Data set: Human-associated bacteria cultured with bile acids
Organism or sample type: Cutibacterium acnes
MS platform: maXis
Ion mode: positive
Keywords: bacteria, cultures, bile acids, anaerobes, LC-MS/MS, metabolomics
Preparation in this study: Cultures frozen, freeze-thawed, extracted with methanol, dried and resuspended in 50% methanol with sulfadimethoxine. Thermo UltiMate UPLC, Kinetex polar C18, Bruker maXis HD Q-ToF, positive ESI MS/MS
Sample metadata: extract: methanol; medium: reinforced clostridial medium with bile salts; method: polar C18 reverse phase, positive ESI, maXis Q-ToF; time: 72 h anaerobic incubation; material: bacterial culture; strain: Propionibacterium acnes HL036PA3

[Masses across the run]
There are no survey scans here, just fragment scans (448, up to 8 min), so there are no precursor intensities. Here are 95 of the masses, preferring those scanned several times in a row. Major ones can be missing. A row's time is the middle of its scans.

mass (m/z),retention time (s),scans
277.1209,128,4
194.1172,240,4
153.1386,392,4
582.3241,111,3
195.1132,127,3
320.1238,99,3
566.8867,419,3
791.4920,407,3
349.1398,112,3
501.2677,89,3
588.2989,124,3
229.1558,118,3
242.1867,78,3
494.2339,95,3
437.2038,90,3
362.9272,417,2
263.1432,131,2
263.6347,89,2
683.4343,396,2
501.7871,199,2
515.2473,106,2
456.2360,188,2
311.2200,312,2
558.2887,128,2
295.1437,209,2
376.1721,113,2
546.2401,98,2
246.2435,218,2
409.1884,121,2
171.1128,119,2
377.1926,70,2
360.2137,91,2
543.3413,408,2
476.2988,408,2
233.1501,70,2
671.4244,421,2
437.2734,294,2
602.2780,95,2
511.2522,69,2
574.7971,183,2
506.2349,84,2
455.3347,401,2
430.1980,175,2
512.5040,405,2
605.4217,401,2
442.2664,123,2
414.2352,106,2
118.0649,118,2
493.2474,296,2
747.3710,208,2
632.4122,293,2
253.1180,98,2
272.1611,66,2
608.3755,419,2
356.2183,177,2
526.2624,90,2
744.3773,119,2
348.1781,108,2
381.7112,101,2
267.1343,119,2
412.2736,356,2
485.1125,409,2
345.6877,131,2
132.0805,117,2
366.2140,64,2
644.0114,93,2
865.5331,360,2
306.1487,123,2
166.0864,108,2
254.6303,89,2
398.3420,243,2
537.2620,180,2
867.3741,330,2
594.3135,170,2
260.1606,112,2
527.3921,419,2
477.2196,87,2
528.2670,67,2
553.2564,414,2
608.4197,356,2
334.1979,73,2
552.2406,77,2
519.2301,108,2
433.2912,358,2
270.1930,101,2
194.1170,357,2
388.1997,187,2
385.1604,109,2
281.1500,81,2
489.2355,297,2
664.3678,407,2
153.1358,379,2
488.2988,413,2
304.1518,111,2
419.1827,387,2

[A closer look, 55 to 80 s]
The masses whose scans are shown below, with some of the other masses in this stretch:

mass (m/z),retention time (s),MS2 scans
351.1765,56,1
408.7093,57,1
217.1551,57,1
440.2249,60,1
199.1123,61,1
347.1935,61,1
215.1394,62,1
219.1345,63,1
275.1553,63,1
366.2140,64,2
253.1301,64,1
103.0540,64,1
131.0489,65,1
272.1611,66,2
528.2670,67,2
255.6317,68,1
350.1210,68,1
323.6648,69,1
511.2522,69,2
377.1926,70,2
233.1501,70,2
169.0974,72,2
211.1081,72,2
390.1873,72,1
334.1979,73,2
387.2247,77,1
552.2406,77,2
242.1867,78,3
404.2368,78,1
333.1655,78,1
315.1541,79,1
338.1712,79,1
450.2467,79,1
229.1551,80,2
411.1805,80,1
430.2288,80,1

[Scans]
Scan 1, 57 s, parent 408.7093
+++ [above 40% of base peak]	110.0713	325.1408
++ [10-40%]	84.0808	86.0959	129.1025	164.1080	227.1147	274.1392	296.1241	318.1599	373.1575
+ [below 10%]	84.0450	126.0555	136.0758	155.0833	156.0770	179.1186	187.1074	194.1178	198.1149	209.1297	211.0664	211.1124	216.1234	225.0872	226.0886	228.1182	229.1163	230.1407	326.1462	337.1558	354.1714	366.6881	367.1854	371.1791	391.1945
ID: Small ions: 136.0758 C8H10NO+, 129.1025 C6H13N2O+, 86.0959 C5H12N+, 84.0808 C5H10N+, 84.0450 C4H6NO+. Commonly read as 86.0959 (leucine or isoleucine immonium), though other structures fit.

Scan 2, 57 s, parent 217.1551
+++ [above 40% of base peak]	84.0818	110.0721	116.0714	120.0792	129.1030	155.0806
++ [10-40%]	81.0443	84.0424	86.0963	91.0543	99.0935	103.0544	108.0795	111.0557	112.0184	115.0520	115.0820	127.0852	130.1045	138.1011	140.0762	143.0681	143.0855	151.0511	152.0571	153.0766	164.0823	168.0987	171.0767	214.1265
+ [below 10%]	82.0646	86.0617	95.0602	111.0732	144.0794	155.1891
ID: Likely formula C10H20N2O3 ([M+H]+, ion C10H21N2O3+). Class: Carboxylic acids and derivatives. This scan alone may not settle the call.
Possible structures for C10H20N2O3 [M+H]+ (probability): Lys-C4:0, CCCC(=O)NC(CCCCN)C(=O)O 0.12; Ornithine-C5:0, CCCCC(=O)NC(CCCN)C(=O)O 0.04; other 0.84

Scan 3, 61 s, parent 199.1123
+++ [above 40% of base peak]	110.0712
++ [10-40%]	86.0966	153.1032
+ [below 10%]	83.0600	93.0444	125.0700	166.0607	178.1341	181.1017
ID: Unknown.

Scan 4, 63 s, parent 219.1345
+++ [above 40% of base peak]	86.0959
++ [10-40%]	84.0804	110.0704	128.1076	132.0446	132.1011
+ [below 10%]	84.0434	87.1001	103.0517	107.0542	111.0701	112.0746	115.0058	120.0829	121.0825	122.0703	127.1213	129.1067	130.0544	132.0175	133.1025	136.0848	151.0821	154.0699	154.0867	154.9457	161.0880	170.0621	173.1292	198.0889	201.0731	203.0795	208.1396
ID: Assigned ions: 132.1011 C6H14NO2+, 128.1076 C7H14NO+, 86.0959 C5H12N+, 84.0804 C5H10N+. Likely formula C9H18N2O4 ([M+H]+, ion C9H19N2O4+). Class: Carboxylic acids and derivatives.

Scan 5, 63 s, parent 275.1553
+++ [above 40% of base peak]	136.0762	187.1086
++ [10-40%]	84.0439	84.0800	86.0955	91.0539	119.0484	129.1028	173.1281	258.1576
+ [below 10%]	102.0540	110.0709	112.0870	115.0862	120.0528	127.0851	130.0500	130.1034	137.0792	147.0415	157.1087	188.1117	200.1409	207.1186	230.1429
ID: Small ions: 129.1028 C6H13N2O+, 91.0539 C7H7+, 86.0955 C5H12N+, 84.0800 C5H10N+. Commonly read as 91.0539 (benzyl or tropylium), 84.0800 (lysine or pipecolate immonium), though other structures fit.

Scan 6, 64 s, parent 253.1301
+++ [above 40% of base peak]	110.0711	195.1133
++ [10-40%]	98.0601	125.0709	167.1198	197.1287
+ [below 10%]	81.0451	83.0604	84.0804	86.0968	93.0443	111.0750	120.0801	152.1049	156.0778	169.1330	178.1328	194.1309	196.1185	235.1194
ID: Peaks explained: 195.1133 C10H15N2O2+, 110.0711 C5H8N3+. [M+H]+ of C11H16N4O3; a weak lead is Pro-His, O=C(O)C(Cc1cnc[nH]1)NC(=O)C1CCCN1 or something close to it. Class: Carboxylic acids and derivatives.
Possible structures for C11H16N4O3 [M+H]+ (probability): Pro-His, O=C(O)C(Cc1cnc[nH]1)NC(=O)C1CCCN1 0.39; Histidylproline, NC(Cc1c[nH]cn1)C(=O)N1CCCC1C(=O)O 0.06; other 0.55

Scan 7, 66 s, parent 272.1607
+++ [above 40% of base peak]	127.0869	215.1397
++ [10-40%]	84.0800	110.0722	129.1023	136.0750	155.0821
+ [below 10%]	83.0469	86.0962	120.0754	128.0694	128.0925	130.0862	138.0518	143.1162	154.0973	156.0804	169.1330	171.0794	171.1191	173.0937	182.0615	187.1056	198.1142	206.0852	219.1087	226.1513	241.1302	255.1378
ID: Peaks explained: 215.1397 C10H19N2O3+, 155.0821 C7H11N2O2+, 136.0750 C8H10NO+, 129.1023 C6H13N2O+, 127.0869 C6H11N2O+, 84.0800 C5H10N+. [M+H]+ of C12H21N3O4; a weak lead is Gly-Pro-Val, CC(C)C(NC(=O)C1CCCN1C(=O)CN)C(=O)O or something close to it.

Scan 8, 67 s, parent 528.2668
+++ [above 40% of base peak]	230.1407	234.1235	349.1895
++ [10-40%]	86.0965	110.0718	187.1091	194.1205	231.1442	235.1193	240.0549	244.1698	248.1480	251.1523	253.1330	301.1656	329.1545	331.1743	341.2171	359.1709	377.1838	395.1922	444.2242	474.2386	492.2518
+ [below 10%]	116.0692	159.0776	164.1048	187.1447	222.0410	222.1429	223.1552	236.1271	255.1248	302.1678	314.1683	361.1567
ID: Assigned ions: 359.1709 C17H27O8+, 234.1235 C12H16N3O2+, 230.1407 C12H16N5+. Likely formula C23H37N5O9 ([M+H]+, ion C23H38N5O9+).
Possible structures for C23H37N5O9 [M+H]+ (probability): CC(C)CC(NCC(=O)C(O)C(O)C(O)CO)C(=O)NC(Cc1cnc[nH]1)C(=O)N1CCCC1C(=O)O (in silico) 0.17; CCC(C)C(NCC(=O)C(O)C(O)C(O)CO)C(=O)NC(Cc1cnc[nH]1)C(=O)N1CCCC1C(=O)O (in silico) 0.03; other 0.80

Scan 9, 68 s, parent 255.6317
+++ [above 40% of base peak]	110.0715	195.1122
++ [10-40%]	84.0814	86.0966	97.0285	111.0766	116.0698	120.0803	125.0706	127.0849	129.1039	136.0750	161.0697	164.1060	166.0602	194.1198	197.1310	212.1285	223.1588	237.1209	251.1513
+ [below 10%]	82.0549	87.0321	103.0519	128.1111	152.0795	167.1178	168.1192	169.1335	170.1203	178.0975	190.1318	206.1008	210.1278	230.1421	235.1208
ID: No annotation.

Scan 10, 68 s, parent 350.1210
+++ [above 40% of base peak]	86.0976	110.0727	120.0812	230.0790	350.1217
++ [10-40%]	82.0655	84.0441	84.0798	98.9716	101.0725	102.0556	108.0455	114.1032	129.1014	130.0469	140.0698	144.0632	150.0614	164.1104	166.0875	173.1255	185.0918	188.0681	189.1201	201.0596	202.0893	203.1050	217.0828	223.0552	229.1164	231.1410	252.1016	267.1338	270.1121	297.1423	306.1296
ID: Fragments: 230.0790 C11H13NNaO3+, 188.0681 C9H11NNaO2+, 120.0812 C8H10N+. Tentative composition C15H21NNaO7+.

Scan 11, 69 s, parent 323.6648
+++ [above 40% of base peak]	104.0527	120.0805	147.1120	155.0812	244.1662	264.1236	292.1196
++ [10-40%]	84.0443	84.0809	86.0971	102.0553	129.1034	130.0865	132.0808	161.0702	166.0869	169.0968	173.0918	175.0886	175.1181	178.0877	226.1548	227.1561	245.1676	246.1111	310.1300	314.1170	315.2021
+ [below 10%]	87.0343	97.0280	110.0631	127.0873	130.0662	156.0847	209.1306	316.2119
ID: Small ions: 120.0805 C8H10N+, 102.0553 C4H8NO2+, 86.0971 C5H12N+, 84.0809 C5H10N+, 84.0443 C4H6NO+. Commonly read as 120.0805 (phenylalanine immonium), 84.0809 (lysine or pipecolate immonium), though other structures fit.

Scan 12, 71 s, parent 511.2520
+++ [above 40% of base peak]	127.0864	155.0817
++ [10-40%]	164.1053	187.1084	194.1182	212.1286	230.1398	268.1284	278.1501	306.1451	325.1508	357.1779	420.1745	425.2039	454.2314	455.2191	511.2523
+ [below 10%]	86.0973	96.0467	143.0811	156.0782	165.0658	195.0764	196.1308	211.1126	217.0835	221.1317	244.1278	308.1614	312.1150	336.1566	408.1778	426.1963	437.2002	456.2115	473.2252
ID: Fragment formulas: 357.1779 C15H25N4O6+, 187.1084 C8H15N2O3+, 155.0817 C7H11N2O2+, 127.0864 C6H11N2O+. [M+H]+ of C22H34N6O8; a weak lead is CC(NC(=O)C1CCCN1C(=O)CNC(=O)C1CC(O)CN1C(=O)C1CCCN1C(=O)CN)C(=O)O or something close to it.

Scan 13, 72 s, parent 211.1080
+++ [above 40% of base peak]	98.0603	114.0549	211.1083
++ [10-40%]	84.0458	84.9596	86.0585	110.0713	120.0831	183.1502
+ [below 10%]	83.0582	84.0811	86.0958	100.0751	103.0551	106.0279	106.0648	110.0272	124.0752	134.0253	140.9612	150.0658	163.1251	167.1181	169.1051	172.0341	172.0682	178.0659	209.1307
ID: Likely formula C10H14N2O3 ([M+H]+, ion C10H15N2O3+). This scan alone may not settle the call.

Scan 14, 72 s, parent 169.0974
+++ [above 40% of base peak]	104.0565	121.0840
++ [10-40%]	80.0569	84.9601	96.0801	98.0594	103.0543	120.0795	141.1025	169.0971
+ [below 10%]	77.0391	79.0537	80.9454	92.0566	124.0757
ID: Fragment formulas: 141.1025 C7H13N2O+, 124.0757 C7H10NO+, 98.0594 C5H8NO+, 96.0801 C6H10N+. Tentative composition C8H13N2O2+. Some main peaks are unassigned, so the spectrum may be mixed.

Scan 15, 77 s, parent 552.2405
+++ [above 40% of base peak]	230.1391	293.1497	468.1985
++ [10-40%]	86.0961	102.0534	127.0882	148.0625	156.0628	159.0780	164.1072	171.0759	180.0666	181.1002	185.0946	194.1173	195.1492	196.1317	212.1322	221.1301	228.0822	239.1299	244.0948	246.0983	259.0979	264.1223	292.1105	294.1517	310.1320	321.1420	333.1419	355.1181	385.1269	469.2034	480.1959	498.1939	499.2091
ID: Likely formula C22H37N3O13 ([M+H]+, ion C22H38N3O13+). This scan alone may not settle the call.

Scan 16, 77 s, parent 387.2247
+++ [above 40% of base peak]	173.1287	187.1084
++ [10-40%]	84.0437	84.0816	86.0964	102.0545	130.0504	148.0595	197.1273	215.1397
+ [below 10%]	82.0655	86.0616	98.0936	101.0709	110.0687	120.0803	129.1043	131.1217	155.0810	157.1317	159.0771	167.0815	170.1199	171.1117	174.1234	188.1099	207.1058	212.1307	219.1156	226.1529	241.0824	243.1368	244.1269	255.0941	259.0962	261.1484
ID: Assigned ions: 187.1084 C8H15N2O3+, 173.1287 C8H17N2O2+, 86.0964 C5H12N+. Tentative composition C17H31N4O6+.

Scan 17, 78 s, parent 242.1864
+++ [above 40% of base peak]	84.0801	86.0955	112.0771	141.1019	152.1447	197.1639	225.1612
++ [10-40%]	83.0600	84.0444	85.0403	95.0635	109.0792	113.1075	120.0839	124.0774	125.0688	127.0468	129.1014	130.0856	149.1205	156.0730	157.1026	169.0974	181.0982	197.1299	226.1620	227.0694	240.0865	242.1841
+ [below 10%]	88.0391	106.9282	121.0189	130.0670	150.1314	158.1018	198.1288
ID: Fragment formulas: 141.1019 C7H13N2O+, 84.0801 C5H10N+. Tentative composition C12H24N3O2+.
Possible structures for C12H23N3O2 [M+H]+ (probability): 3-(4-aminobutyl)-6-(2-methylpropyl)piperazine-2,5-dione, CC(C)CC1NC(=O)C(CCCCN)NC1=O 0.21; other 0.79

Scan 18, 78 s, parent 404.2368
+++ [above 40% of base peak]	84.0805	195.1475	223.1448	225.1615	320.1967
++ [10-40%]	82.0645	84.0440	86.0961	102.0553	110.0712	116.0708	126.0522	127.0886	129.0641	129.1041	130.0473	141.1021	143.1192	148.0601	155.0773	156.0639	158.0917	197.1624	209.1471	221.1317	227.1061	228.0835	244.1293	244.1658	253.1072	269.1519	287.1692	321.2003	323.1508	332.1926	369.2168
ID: Tentative composition C18H34N3O7+. This scan alone may not settle the call.

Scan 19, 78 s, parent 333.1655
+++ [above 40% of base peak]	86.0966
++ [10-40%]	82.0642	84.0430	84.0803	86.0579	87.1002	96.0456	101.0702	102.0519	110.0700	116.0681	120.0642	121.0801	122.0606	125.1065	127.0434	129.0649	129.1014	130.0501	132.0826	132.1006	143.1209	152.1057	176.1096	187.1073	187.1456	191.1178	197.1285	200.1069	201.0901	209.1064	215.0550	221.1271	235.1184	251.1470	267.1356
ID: Tentative composition C14H25N2O7+. This ion alone may not settle the call.

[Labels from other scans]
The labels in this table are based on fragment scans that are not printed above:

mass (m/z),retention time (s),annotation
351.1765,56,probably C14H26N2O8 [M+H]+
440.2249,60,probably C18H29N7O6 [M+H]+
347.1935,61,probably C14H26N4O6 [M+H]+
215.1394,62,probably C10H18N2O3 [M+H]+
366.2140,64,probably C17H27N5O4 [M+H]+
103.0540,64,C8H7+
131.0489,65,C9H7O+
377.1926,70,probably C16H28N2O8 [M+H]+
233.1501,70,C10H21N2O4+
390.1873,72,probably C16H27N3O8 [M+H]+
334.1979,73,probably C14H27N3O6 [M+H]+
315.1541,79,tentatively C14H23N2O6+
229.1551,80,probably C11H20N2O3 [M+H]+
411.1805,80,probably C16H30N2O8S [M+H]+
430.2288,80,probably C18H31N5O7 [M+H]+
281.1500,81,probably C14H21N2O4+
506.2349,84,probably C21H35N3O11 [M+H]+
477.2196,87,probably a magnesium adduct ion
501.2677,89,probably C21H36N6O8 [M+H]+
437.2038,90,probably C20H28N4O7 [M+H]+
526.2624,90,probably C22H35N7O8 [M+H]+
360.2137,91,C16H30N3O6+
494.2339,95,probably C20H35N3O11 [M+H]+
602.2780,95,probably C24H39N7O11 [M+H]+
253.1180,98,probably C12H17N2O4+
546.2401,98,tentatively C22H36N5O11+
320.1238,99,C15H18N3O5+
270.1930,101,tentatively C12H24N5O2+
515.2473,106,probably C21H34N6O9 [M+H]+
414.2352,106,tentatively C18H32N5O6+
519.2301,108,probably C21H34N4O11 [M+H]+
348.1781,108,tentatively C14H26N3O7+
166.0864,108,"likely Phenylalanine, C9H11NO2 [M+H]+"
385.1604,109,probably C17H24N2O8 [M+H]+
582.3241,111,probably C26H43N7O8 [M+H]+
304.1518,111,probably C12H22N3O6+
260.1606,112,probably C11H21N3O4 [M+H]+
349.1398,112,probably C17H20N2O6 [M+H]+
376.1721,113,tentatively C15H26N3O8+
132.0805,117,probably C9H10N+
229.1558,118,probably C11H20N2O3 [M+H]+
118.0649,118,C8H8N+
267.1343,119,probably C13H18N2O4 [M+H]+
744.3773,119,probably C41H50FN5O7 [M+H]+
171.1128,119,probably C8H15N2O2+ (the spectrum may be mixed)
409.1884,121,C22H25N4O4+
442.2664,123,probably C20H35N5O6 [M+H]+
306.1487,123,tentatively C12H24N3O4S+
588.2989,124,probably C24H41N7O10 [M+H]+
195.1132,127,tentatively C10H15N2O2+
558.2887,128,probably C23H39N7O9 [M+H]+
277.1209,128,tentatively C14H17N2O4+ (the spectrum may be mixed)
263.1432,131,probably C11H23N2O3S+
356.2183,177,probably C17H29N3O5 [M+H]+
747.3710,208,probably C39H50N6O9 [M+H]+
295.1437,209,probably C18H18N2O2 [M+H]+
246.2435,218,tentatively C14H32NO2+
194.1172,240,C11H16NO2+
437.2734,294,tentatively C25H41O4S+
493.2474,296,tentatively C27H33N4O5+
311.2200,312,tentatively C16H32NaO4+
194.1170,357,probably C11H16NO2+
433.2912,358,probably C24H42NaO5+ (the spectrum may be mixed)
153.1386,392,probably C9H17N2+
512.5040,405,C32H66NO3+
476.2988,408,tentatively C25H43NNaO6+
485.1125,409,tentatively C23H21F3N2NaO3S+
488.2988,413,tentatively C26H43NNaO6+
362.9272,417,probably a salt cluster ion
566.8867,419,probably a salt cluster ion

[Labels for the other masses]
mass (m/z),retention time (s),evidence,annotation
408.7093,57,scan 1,not assigned
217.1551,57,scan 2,probably C10H20N2O3 [M+H]+
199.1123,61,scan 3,not assigned
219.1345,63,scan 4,probably C9H18N2O4 [M+H]+
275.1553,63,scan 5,not assigned
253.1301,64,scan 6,"tentatively Pro-His or an isomer, C11H16N4O3 [M+H]+"
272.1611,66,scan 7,"tentatively Gly-Pro-Val or an isomer, C12H21N3O4 [M+H]+"
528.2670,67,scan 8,probably C23H37N5O9 [M+H]+
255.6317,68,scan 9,not assigned
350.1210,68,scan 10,tentatively C15H21NNaO7+
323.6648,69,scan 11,not assigned
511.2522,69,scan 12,"tentatively CC(NC(=O)C1CCCN1C(=O)CNC(=O)C1CC(O)CN1C(=O)C1CCCN1C(=O)CN)C(=O)O or an isomer, C22H34N6O8 [M+H]+"
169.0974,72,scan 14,tentatively C8H13N2O2+ (the spectrum may be mixed)
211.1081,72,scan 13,probably C10H14N2O3 [M+H]+
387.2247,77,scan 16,tentatively C17H31N4O6+
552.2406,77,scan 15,probably C22H37N3O13 [M+H]+
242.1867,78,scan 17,tentatively C12H24N3O2+
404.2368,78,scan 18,tentatively C18H34N3O7+
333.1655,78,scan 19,tentatively C14H25N2O7+
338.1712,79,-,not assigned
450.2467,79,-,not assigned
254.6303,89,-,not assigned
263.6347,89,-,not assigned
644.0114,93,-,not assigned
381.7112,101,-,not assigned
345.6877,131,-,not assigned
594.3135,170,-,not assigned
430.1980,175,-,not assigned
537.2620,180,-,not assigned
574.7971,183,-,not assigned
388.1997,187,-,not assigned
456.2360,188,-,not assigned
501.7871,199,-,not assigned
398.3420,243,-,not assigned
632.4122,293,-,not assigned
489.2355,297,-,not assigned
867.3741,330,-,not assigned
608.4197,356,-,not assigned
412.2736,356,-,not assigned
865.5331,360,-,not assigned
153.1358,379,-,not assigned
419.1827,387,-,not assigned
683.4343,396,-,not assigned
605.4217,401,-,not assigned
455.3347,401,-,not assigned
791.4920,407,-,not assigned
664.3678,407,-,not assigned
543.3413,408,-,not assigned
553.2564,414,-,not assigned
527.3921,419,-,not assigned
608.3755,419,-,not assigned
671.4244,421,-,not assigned